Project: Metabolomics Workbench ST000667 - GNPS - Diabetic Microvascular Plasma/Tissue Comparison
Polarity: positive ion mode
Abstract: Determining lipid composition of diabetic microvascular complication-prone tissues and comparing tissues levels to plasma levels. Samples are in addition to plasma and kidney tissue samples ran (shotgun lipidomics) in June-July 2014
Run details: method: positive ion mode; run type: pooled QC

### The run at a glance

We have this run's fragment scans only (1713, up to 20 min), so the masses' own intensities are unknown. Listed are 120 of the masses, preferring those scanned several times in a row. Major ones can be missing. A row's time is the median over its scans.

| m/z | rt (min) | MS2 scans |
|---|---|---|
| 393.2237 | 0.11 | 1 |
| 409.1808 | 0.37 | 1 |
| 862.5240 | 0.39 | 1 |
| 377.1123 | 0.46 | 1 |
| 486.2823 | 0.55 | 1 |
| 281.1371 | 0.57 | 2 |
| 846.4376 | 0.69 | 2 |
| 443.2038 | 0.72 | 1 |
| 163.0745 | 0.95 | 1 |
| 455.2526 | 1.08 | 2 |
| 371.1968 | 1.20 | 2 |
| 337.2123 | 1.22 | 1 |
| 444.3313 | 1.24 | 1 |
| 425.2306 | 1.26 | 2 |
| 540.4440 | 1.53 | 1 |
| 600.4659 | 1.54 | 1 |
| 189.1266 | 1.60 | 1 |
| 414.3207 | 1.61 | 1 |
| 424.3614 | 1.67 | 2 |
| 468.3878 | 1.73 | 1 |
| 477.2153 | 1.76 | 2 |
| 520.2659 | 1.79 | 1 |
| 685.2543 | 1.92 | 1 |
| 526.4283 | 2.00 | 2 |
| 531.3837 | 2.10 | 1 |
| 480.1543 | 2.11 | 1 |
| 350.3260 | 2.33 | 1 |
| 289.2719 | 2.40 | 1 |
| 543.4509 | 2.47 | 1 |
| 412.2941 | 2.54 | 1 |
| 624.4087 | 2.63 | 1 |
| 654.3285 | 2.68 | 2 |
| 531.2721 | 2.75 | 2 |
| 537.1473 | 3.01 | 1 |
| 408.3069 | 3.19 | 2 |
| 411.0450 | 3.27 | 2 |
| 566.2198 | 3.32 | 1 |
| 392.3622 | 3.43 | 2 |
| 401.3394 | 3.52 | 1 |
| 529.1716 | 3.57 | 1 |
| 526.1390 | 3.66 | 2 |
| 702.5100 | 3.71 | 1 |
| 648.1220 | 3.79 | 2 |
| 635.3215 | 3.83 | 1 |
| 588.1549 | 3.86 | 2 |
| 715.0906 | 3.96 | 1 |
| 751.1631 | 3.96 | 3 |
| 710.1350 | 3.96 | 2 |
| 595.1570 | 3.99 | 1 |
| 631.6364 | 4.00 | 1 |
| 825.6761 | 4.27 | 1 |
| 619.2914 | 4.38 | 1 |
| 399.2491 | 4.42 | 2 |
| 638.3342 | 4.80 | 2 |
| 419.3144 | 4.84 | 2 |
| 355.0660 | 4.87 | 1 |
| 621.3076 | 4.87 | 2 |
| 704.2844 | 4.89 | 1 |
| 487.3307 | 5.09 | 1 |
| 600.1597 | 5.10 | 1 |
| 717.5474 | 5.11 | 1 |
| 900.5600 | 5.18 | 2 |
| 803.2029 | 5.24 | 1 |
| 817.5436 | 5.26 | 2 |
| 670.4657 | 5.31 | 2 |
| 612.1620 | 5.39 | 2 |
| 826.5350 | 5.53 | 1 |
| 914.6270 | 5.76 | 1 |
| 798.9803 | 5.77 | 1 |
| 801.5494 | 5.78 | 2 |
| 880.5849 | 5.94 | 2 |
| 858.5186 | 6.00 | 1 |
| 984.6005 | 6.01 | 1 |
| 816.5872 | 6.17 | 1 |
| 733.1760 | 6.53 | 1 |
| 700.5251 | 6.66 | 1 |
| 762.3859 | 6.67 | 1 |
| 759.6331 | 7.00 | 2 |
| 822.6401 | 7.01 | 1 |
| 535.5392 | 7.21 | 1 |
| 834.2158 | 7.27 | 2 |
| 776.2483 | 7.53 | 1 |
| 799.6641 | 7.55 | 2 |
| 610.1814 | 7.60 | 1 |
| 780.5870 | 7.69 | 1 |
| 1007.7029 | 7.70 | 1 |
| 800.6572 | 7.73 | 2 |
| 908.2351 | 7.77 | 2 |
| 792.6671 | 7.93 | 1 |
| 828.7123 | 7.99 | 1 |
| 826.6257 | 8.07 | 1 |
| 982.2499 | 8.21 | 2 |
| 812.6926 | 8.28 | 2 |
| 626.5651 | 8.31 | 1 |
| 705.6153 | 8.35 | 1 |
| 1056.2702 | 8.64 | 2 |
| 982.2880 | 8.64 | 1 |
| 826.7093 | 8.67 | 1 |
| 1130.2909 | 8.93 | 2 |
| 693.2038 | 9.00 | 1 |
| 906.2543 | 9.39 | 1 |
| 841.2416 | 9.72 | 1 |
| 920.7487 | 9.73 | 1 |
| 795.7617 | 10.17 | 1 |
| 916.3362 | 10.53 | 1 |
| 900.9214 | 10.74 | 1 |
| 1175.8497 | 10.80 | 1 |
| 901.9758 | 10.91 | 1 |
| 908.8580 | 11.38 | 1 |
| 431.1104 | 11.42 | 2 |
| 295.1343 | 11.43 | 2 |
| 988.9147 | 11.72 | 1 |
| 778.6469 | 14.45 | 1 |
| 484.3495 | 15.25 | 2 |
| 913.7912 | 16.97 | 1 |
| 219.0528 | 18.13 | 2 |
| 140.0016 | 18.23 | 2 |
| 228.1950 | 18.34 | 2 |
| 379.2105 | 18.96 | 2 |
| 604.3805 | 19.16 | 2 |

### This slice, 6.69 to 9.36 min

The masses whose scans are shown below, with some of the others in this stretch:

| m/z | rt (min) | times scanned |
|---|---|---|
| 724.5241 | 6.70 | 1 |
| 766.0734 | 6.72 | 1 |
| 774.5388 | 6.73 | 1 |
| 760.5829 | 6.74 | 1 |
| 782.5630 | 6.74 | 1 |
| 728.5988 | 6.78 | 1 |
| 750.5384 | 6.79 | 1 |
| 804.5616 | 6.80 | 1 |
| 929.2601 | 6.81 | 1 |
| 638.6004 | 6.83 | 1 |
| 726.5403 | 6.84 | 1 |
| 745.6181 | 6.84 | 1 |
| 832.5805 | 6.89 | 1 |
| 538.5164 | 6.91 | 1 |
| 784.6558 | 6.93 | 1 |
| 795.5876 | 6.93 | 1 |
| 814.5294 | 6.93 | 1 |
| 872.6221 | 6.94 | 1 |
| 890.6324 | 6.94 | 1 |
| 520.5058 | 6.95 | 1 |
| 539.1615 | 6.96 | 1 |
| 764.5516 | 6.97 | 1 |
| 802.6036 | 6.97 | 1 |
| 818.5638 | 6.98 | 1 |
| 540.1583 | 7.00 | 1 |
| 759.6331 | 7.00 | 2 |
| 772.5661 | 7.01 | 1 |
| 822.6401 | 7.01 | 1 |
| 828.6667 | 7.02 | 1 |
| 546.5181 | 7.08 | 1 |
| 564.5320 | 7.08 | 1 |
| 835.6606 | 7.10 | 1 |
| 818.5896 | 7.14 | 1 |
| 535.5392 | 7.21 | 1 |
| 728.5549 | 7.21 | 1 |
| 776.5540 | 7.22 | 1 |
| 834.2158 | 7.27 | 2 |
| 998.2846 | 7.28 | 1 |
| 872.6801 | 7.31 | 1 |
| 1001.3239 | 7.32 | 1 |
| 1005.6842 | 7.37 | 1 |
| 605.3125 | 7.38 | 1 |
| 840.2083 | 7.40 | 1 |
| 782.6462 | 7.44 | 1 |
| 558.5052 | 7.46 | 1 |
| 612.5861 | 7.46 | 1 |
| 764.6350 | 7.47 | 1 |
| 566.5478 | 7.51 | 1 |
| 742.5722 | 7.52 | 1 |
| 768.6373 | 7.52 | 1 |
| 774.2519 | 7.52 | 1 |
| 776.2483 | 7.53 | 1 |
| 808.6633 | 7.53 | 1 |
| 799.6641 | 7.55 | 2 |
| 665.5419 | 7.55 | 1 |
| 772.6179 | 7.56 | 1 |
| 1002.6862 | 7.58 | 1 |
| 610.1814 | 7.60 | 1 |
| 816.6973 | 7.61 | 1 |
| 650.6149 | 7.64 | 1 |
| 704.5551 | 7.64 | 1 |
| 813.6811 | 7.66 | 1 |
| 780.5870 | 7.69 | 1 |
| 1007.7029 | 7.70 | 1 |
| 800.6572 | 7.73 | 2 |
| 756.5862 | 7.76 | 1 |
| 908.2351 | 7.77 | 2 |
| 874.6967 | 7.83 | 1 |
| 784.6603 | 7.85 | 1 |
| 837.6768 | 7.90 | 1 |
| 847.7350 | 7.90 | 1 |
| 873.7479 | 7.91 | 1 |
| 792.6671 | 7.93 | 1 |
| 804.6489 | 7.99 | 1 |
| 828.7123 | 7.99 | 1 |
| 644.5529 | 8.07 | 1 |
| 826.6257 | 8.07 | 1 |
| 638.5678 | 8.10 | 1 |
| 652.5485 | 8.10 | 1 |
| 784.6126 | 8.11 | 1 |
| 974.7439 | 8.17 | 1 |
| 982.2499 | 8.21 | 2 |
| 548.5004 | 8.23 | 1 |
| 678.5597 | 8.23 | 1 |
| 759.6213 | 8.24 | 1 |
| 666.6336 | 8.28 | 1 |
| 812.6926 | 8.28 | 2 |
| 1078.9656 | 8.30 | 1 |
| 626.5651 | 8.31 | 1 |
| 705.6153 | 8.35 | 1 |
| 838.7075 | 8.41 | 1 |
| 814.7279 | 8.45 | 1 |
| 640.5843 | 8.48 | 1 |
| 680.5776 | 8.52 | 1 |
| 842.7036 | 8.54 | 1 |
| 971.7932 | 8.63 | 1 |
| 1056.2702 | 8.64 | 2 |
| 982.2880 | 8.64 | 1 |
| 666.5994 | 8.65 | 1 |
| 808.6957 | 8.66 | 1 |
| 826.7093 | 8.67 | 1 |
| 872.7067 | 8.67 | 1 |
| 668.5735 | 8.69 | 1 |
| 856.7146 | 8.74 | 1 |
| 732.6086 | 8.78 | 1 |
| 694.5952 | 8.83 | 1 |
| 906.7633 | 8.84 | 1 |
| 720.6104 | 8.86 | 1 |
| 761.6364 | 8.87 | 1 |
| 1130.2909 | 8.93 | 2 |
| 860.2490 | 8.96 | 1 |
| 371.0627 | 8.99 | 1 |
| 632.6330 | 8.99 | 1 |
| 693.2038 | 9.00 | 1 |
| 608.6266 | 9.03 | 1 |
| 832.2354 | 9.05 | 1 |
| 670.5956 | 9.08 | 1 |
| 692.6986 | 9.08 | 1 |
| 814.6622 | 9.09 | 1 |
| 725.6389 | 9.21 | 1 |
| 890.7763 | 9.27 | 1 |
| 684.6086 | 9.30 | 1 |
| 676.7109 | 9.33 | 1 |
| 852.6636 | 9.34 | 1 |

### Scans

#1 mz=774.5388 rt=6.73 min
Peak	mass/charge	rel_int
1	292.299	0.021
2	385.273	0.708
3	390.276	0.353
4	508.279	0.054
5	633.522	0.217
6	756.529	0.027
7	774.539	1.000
C45H77NO7P+; most likely C45H76NO7P as [M+H]+. No structure assigned. Class: Glycerophospholipids.
Assigned peaks:
m/z 390.276 C20H41NO4P+
m/z 508.279 C27H43NO6P+
m/z 774.539 precursor

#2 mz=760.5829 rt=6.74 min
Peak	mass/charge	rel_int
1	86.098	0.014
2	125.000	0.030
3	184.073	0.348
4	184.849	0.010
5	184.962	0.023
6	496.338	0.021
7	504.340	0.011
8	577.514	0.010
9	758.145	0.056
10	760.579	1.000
Fragments are those of a phosphatidylcholine. Mass fits PC 34:1, C42H82NO8P, as [M+H]+. Only the total of carbons and double bonds is known.
Assigned peaks:
m/z 125.000 C2H6O4P+
m/z 184.073 C5H15NO4P+
m/z 496.338 C24H51NO7P+
m/z 760.579 precursor

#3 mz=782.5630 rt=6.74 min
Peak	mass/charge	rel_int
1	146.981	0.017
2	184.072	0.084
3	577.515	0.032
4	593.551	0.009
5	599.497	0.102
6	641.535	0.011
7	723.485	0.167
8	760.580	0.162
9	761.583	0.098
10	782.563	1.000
Appears at about the same time as scan 2, and the two masses fit one molecule, C42H82NO8P, as [M+H]+ there and [M+Na]+ here. The ion is then C42H82NNaO8P+.

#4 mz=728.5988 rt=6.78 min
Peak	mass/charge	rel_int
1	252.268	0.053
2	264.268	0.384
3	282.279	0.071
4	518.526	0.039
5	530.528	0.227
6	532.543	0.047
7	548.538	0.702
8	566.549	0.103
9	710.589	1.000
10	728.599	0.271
Lipid: HexCer 18:1;O2/18:0 (C42H81NO8, [M+H]+).
Assigned peaks:
m/z 252.268 C17H34N+
m/z 264.268 C18H34N+
m/z 282.279 C18H36NO+
m/z 530.528 C36H68NO+
m/z 532.543 C36H70NO+
m/z 548.538 C36H70NO2+
m/z 566.549 C36H72NO3+
m/z 710.589 C42H80NO7+
m/z 728.599 precursor

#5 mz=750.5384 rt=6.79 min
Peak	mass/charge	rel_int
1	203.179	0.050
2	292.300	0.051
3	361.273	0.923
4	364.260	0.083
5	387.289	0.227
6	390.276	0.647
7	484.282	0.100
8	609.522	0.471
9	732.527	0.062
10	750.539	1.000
C43H77NO7P+; most likely C43H76NO7P as [M+H]+. No structure assigned.
Assigned peaks:
m/z 203.179 C15H23+
m/z 292.300 C20H38N+
m/z 361.273 C23H37O3+
m/z 364.260 C18H39NO4P+
m/z 387.289 C25H39O3+
m/z 390.276 C20H41NO4P+
m/z 484.282 C25H43NO6P+
m/z 750.539 precursor

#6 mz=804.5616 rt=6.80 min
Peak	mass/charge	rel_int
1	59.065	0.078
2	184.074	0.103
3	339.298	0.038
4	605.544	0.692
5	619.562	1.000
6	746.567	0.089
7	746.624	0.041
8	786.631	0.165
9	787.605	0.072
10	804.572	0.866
Tentative composition C45H84KNO6P+. This ion alone may not settle the call.

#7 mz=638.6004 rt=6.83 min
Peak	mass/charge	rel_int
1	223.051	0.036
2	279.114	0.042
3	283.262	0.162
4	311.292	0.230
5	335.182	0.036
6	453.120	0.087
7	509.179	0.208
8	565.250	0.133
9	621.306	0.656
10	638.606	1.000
Tentative composition C40H80NO4+. A better scan would help confirm this.

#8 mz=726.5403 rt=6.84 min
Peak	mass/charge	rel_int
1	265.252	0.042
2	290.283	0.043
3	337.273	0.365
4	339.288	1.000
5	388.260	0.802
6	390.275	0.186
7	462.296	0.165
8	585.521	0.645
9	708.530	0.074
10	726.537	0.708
C41H77NO7P+; most likely C41H76NO7P as [M+H]+. No structure assigned.
Assigned peaks:
m/z 265.252 C18H33O+
m/z 290.283 C20H36N+
m/z 337.273 C21H37O3+
m/z 339.288 C21H39O3+
m/z 388.260 C20H39NO4P+
m/z 390.275 C20H41NO4P+
m/z 462.296 C23H45NO6P+
m/z 585.521 C39H69O3+
m/z 708.530 C41H75NO6P+
m/z 726.537 precursor

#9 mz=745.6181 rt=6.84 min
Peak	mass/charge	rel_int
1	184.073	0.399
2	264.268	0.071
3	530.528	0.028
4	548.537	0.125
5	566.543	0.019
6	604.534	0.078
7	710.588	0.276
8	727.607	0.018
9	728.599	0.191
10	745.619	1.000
Lipid: SM 37:1;O2 (C42H85N2O6P, [M+H]+). Only the total of carbons and double bonds is known.
Assigned peaks:
m/z 184.073 C5H15NO4P+
m/z 264.268 C18H34N+
m/z 530.528 C36H68NO+
m/z 548.537 C36H70NO2+
m/z 710.588 C42H81NO5P+
m/z 727.607 C42H84N2O5P+
m/z 728.599 C42H83NO6P+
m/z 745.619 precursor

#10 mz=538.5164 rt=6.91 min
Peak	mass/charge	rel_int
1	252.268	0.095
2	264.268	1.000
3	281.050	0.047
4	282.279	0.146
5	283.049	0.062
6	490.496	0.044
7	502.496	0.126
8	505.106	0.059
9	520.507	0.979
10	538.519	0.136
The fragments point to ceramide: Cer 18:1;O2/16:0, C34H67NO3, [M+H]+.
Assigned peaks:
m/z 252.268 C17H34N+
m/z 264.268 C18H34N+
m/z 282.279 C18H36NO+
m/z 490.496 C33H64NO+
m/z 502.496 C34H64NO+
m/z 520.507 C34H66NO2+
m/z 538.519 precursor

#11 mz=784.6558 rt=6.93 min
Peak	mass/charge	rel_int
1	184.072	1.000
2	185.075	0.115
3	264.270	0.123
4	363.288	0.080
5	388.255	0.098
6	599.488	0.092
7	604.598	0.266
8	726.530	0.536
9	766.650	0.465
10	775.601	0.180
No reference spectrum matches. No formula scored well. Neutral losses: H2O to 766.650, C6H12O6 to 604.598.

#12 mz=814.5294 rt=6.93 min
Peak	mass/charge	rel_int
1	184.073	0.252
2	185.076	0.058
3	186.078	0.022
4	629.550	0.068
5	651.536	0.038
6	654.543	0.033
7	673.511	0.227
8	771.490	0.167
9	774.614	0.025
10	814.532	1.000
Tentative composition C45H78NNaO8P+. Class: Glycerophospholipids.
Assigned peaks:
m/z 651.536 C43H71O4+
m/z 771.490 C43H73NaO8P+
m/z 814.532 precursor

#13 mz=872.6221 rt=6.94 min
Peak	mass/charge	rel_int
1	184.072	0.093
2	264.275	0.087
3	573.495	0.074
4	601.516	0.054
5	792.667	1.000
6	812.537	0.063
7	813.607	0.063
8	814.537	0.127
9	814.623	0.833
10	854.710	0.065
A weak lead: SHexCer 42:2;O2, C48H91NO11S, [M+H-H2O]+. This ion alone may not settle the call.
Assigned peaks:
m/z 601.516 C39H69O4+
m/z 792.667 C48H90NO7+
m/z 814.623 C46H88NO8S+

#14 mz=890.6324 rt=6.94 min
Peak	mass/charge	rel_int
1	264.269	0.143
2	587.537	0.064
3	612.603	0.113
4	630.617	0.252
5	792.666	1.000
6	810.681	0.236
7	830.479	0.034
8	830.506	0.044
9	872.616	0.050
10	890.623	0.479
Comes out with scan 13, and together they fit one molecule, C48H91NO11S, as [M+H-H2O]+ there and [M+H]+ here. The ion is then C48H92NO11S+.

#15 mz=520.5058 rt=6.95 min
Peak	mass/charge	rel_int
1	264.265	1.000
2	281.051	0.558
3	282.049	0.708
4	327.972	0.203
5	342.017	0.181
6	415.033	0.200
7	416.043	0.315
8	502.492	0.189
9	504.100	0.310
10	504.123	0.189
Tentative composition C34H66NO2+. Much of the strong signal is not assigned to this ion.

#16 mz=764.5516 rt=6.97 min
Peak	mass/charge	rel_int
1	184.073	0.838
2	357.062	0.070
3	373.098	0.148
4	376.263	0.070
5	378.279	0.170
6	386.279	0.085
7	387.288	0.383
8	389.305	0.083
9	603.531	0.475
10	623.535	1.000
Tentative composition C44H79NO7P+. Class: Glycerophospholipids.
Assigned peaks:
m/z 184.073 C5H15NO4P+
m/z 376.263 C26H34NO+
m/z 378.279 C26H36NO+
m/z 387.288 C25H39O3+
m/z 389.305 C25H41O3+
m/z 603.531 C39H71O4+

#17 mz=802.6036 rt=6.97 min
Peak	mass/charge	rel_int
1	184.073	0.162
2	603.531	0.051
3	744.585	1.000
Tentative composition C46H86NNaO6P+. This ion alone may not settle the call.
Assigned peaks:
m/z 744.585 C46H81O5P+•

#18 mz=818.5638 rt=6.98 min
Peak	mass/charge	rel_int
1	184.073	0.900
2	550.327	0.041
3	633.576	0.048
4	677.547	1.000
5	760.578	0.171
The ion is C47H81NO8P+. Class: Glycerophospholipids.
Assigned peaks:
m/z 184.073 C5H15NO4P+
m/z 550.327 C30H49NO6P+
m/z 760.578 C46H81O6P+•

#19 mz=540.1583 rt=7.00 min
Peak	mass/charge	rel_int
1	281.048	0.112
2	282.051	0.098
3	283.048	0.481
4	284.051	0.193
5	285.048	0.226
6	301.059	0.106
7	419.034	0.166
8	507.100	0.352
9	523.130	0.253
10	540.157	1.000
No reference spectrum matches. No formula scored well.

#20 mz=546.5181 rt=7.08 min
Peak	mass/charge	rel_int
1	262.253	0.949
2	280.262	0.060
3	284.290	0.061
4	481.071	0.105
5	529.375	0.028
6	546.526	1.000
Tentative composition C36H68NO2+. A better scan would help confirm this.
Assigned peaks:
m/z 262.253 C18H32N+
m/z 280.262 C18H34NO+
m/z 546.526 precursor

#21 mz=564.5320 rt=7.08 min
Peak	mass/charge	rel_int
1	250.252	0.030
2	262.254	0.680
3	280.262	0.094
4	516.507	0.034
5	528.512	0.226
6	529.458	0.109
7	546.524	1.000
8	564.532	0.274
A weak lead: Cer 36:2;O2, C36H69NO3, [M+H]+.
Assigned peaks:
m/z 262.254 C18H32N+
m/z 280.262 C18H34NO+
m/z 528.512 C36H66NO+
m/z 546.524 C36H68NO2+
m/z 564.532 precursor

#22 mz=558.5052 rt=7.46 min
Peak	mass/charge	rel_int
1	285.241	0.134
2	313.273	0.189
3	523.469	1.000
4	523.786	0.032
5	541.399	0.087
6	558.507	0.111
Tentative composition C33H68NO5+.
Assigned peaks:
m/z 285.241 C17H33O3+
m/z 313.273 C19H37O3+
m/z 523.469 C33H63O4+
m/z 558.507 precursor

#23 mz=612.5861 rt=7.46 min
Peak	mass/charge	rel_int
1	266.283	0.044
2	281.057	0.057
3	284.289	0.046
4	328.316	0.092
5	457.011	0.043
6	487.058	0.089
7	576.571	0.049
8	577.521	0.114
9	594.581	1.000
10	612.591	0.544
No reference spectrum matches. Formula candidates: C38H78NO4+ 0.21. Neutral losses: H2O to 594.581.

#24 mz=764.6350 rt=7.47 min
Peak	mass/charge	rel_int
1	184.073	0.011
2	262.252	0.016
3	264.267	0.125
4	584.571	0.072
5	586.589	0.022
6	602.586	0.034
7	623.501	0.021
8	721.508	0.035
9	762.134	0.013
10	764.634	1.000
A weak lead: HexCer 40:2;O2, C46H87NO8, [M+H-H2O]+.
Assigned peaks:
m/z 262.252 C18H32N+
m/z 264.267 C18H34N+
m/z 586.589 C40H76NO+
m/z 602.586 C40H76NO2+
m/z 764.634 precursor

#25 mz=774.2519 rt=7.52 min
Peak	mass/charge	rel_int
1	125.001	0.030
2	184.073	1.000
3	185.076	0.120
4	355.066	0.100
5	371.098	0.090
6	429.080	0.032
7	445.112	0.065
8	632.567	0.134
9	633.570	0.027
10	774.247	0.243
Reads as siloxane background ion. A better scan would help confirm this.

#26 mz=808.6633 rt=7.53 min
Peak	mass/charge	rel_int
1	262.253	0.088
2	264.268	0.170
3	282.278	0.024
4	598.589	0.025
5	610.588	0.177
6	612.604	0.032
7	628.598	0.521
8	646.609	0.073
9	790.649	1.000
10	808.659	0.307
The ion is C48H90NO8+.

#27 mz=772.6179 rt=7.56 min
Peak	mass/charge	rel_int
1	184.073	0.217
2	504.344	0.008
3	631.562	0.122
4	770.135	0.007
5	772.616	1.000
C44H87NO7P+; most likely C44H86NO7P as [M+H]+. No structure assigned.
Assigned peaks:
m/z 184.073 C5H15NO4P+
m/z 631.562 C41H75O4+
m/z 772.616 precursor

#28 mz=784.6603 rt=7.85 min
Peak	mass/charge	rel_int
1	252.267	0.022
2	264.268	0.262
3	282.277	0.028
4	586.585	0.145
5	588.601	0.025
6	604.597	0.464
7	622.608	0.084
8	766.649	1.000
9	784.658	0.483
The ion is C46H90NO8+.

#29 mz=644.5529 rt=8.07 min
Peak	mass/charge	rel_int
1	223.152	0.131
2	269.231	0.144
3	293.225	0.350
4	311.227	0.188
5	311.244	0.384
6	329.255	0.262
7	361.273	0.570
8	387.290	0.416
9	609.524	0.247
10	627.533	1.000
Tentative composition C41H74NO4+. A better scan would help confirm this.
Assigned peaks:
m/z 293.225 C22H29+
m/z 361.273 C23H37O3+
m/z 387.290 C25H39O3+
m/z 609.524 C41H69O3+
m/z 627.533 C41H71O4+

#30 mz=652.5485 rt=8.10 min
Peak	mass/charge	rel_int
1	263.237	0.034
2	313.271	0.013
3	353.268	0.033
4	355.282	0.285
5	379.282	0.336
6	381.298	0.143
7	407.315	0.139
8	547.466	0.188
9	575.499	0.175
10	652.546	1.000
Tentative composition C39H74NO6+.
Assigned peaks:
m/z 263.237 C18H31O+
m/z 353.268 C21H37O4+
m/z 355.282 C21H39O4+
m/z 379.282 C23H39O4+
m/z 381.298 C23H41O4+
m/z 407.315 C25H43O4+
m/z 575.499 C37H67O4+
m/z 652.546 precursor

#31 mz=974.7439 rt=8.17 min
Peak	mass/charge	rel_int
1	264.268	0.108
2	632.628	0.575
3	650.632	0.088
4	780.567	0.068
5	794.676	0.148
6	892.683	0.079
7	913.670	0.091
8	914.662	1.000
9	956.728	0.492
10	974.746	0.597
C54H104NO13+; most likely C54H103NO13 as [M+H]+. No structure assigned. A better scan would help confirm this.
Assigned peaks:
m/z 264.268 C18H34N+
m/z 892.683 C52H94NO10+
m/z 914.662 C51H94O13+•
m/z 974.746 precursor

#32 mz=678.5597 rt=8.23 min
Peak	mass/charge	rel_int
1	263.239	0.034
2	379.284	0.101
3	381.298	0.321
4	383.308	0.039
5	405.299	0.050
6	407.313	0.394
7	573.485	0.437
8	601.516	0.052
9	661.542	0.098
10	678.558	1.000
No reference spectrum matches. Formula candidates: C41H76NO6+ 0.26.

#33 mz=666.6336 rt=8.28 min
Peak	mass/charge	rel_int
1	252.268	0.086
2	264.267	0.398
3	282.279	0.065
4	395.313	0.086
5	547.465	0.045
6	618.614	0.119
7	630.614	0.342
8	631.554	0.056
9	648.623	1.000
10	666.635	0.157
The ion is C42H84NO4+. A better scan would help confirm this.

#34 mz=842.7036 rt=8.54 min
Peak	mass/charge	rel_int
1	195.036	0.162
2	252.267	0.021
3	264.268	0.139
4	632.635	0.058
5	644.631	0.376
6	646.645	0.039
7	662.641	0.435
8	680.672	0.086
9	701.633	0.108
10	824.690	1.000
The ion is C49H96NO9+.
Assigned peaks:
m/z 264.268 C18H34N+
m/z 632.635 C42H82NO2+
m/z 644.631 C43H82NO2+
m/z 662.641 C43H84NO3+
m/z 680.672 C47H86NO+

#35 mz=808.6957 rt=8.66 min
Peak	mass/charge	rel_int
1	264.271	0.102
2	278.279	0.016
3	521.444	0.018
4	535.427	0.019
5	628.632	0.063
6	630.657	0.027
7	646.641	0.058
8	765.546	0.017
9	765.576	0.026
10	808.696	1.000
Tentative composition C49H94NO7+. A better scan would help confirm this.

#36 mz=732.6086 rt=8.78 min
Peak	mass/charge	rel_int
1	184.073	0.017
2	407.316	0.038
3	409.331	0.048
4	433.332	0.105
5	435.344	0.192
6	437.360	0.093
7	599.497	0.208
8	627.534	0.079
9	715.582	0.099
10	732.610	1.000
Tentative composition C45H82NO6+.
Assigned peaks:
m/z 407.316 C25H43O4+
m/z 409.331 C25H45O4+
m/z 433.332 C27H45O4+
m/z 435.344 C27H47O4+
m/z 437.360 C27H49O4+
m/z 627.534 C41H71O4+
m/z 715.582 C45H79O6+
m/z 732.610 precursor

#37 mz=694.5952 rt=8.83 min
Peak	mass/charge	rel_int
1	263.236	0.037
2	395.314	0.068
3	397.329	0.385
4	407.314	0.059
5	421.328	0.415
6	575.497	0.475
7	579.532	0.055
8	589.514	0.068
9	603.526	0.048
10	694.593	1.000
The ion is C42H80NO6+. Class: Glycerolipids.
Assigned peaks:
m/z 263.236 C18H31O+
m/z 395.314 C24H43O4+
m/z 397.329 C24H45O4+
m/z 407.314 C25H43O4+
m/z 421.328 C26H45O4+
m/z 579.532 C37H71O4+
m/z 694.593 precursor

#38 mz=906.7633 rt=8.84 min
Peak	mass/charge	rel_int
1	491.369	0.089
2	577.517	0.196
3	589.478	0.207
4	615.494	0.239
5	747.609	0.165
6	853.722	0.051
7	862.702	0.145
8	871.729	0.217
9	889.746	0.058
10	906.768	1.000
The ion is C55H104NO8+.

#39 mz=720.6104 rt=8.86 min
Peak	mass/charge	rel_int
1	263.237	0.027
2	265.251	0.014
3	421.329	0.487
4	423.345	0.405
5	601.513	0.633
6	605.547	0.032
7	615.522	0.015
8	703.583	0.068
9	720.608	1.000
The ion is C44H82NO6+. Class: Glycerolipids.
Assigned peaks:
m/z 263.237 C18H31O+
m/z 421.329 C26H45O4+
m/z 423.345 C26H47O4+
m/z 605.547 C39H73O4+
m/z 703.583 C44H79O6+
m/z 720.608 precursor

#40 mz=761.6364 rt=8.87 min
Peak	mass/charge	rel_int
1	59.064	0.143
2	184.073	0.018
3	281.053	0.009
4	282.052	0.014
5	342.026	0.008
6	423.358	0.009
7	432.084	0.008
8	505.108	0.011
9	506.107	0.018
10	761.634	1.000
The ion is C46H85N2O6+. This ion alone may not settle the call.

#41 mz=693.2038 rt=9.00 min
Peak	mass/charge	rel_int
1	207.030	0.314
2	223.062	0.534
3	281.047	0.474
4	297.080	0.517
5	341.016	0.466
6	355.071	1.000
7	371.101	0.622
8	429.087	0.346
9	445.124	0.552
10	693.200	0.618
Reads as siloxane background ion.

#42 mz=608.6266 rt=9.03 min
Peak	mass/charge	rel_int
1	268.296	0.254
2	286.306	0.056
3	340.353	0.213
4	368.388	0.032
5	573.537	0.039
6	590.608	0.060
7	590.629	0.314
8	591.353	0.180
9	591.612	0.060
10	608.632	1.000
Tentative composition C40H82NO2+. A better scan would help confirm this.

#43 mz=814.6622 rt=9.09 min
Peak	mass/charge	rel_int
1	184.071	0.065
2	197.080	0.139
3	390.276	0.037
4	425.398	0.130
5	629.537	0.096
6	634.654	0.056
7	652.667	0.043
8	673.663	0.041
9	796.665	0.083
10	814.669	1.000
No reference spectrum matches. No formula scored well.

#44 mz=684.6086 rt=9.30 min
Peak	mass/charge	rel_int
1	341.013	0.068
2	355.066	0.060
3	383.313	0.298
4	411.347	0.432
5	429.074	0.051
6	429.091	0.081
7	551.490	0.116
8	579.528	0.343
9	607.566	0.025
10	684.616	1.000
The ion is C41H82NO6+. A better scan would help confirm this.
Assigned peaks:
m/z 383.313 C23H43O4+
m/z 411.347 C25H47O4+
m/z 607.566 C39H75O4+
m/z 684.616 precursor

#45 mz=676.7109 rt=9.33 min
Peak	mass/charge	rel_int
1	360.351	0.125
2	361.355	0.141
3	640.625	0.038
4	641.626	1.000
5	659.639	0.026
Reads as inorganic or metal-containing ion.

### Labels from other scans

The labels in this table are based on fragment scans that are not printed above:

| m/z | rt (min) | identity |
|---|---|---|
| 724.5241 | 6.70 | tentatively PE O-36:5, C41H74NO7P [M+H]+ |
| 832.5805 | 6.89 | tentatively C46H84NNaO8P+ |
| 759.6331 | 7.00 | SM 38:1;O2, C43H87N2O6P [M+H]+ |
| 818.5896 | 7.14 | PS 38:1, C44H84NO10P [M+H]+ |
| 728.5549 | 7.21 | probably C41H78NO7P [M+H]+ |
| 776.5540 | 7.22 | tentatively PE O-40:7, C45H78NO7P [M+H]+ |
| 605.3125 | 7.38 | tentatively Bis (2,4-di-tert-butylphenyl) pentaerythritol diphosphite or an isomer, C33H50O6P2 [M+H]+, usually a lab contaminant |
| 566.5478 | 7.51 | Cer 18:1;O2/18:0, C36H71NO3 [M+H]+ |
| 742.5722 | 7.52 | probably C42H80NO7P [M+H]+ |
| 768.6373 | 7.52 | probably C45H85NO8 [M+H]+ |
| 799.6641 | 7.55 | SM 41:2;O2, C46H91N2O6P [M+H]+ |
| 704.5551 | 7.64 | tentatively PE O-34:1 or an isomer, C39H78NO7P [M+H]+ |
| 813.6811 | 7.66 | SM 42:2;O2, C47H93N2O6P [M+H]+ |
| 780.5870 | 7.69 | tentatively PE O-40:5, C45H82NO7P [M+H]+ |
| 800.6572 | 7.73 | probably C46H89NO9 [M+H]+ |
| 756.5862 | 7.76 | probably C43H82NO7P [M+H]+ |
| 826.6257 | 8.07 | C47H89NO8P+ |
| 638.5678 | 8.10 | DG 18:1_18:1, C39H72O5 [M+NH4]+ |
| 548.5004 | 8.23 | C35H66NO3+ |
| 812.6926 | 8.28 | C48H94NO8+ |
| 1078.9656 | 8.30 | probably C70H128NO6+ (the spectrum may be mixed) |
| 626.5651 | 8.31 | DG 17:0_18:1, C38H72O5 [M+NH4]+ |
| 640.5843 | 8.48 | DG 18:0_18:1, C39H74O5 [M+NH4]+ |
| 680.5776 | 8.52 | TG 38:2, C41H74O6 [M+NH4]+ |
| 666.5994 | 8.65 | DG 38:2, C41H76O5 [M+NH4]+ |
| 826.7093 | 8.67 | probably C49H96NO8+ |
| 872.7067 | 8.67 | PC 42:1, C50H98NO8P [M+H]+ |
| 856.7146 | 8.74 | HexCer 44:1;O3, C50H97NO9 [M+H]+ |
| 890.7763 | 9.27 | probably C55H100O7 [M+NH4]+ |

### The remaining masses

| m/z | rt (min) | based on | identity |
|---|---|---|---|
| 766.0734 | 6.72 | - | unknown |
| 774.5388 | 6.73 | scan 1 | probably C45H76NO7P [M+H]+ |
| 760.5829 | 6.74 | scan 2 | PC 34:1, C42H82NO8P [M+H]+ |
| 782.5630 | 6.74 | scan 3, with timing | probably [M+Na]+ of the molecule that gives 760.5829 (PC 34:1) |
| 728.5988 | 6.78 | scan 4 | HexCer 18:1;O2/18:0, C42H81NO8 [M+H]+ |
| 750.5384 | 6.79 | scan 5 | probably C43H76NO7P [M+H]+ |
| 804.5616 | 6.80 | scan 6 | tentatively C45H84KNO6P+ |
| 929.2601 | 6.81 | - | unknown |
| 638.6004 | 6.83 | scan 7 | tentatively C40H80NO4+ |
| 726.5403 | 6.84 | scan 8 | probably C41H76NO7P [M+H]+ |
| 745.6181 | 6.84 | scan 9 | SM 37:1;O2, C42H85N2O6P [M+H]+ |
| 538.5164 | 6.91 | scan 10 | Cer 18:1;O2/16:0, C34H67NO3 [M+H]+ |
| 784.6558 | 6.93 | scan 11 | unknown |
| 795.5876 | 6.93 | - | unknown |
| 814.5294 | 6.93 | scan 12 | tentatively C45H78NNaO8P+ |
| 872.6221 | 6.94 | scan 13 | tentatively SHexCer 42:2;O2, C48H91NO11S [M+H-H2O]+ |
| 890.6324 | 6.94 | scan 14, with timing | probably [M+H]+ of the molecule that gives 872.6221 (tentatively SHexCer 42:2;O2) |
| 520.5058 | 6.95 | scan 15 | tentatively C34H66NO2+ (the spectrum may be mixed) |
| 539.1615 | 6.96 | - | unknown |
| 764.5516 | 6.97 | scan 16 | tentatively C44H79NO7P+ |
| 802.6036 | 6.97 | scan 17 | tentatively C46H86NNaO6P+ |
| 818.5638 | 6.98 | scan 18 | C47H81NO8P+ |
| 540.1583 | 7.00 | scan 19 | unknown |
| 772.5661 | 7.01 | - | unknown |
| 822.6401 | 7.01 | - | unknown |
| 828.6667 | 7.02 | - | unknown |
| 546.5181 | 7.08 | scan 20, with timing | probably [M+H-H2O]+ of the molecule that gives 564.5320 (tentatively Cer 36:2;O2) |
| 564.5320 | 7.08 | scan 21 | tentatively Cer 36:2;O2, C36H69NO3 [M+H]+ |
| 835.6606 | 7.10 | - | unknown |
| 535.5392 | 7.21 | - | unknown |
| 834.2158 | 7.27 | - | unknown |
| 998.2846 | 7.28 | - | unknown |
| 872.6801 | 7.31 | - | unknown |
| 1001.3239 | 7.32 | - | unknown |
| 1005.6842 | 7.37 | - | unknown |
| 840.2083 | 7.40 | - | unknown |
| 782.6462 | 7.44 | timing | probably [M+H]+ of the molecule that gives 764.6350 (tentatively HexCer 40:2;O2) |
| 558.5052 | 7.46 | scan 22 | tentatively C33H68NO5+ |
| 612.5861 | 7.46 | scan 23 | unknown |
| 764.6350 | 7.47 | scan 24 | tentatively HexCer 40:2;O2, C46H87NO8 [M+H-H2O]+ |
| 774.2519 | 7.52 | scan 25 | probably a siloxane background ion |
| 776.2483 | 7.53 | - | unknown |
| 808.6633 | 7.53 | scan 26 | probably C48H90NO8+ |
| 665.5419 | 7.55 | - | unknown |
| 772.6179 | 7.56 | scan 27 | probably C44H86NO7P [M+H]+ |
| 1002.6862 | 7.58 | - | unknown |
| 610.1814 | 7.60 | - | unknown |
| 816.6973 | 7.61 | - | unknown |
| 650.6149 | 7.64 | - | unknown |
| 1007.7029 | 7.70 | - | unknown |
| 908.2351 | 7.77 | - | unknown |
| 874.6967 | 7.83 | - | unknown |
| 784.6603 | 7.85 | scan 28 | probably C46H90NO8+ |
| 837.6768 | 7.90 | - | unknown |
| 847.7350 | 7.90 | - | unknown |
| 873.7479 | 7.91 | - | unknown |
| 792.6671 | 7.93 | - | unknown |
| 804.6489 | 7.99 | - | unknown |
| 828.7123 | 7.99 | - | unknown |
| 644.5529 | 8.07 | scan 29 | tentatively C41H74NO4+ |
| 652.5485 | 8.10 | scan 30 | tentatively C39H74NO6+ |
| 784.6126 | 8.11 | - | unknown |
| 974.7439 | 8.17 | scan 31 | probably C54H103NO13 [M+H]+ |
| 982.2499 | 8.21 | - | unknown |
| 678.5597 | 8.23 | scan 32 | unknown |
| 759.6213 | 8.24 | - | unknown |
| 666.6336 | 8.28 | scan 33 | probably C42H84NO4+ |
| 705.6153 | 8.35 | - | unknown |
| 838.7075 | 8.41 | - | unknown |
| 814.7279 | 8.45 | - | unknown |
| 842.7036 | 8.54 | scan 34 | C49H96NO9+ |
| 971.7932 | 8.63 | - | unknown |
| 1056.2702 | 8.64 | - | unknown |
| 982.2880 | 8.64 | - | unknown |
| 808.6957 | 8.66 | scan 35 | tentatively C49H94NO7+ |
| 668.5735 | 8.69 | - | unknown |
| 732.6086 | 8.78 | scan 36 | tentatively C45H82NO6+ |
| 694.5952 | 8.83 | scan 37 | C42H80NO6+ |
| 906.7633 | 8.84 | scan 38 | probably C55H104NO8+ |
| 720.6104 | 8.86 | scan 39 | C44H82NO6+ |
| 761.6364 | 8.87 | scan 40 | probably C46H85N2O6+ |
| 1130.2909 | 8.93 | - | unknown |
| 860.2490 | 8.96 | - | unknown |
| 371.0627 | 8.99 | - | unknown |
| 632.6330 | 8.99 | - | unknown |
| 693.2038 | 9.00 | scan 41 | probably a siloxane background ion |
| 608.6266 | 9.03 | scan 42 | tentatively C40H82NO2+ |
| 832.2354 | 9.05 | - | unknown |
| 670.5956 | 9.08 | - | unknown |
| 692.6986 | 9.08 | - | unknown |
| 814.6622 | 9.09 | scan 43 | unknown |
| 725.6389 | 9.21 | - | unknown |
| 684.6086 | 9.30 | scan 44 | probably C41H82NO6+ |
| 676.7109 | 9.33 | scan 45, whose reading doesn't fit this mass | unknown |
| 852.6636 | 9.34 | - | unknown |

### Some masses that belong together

- At 6.74 min, 2 masses probably come from one molecule, PC 34:1 (C42H82NO8P): 760.5829 [M+H]+ and 782.5630 [M+Na]+.
- At 6.94 min, 2 masses probably come from one molecule, tentatively SHexCer 42:2;O2 (C48H91NO11S): 872.6221 [M+H-H2O]+ and 890.6324 [M+H]+.
- At 7.08 min, 2 masses probably come from one molecule, tentatively Cer 36:2;O2 (C36H69NO3): 564.5320 [M+H]+ and 546.5181 [M+H-H2O]+.
- At 7.47 min, 2 masses probably come from one molecule, tentatively HexCer 40:2;O2 (C46H87NO8): 764.6350 [M+H-H2O]+ and 782.6462 [M+H]+.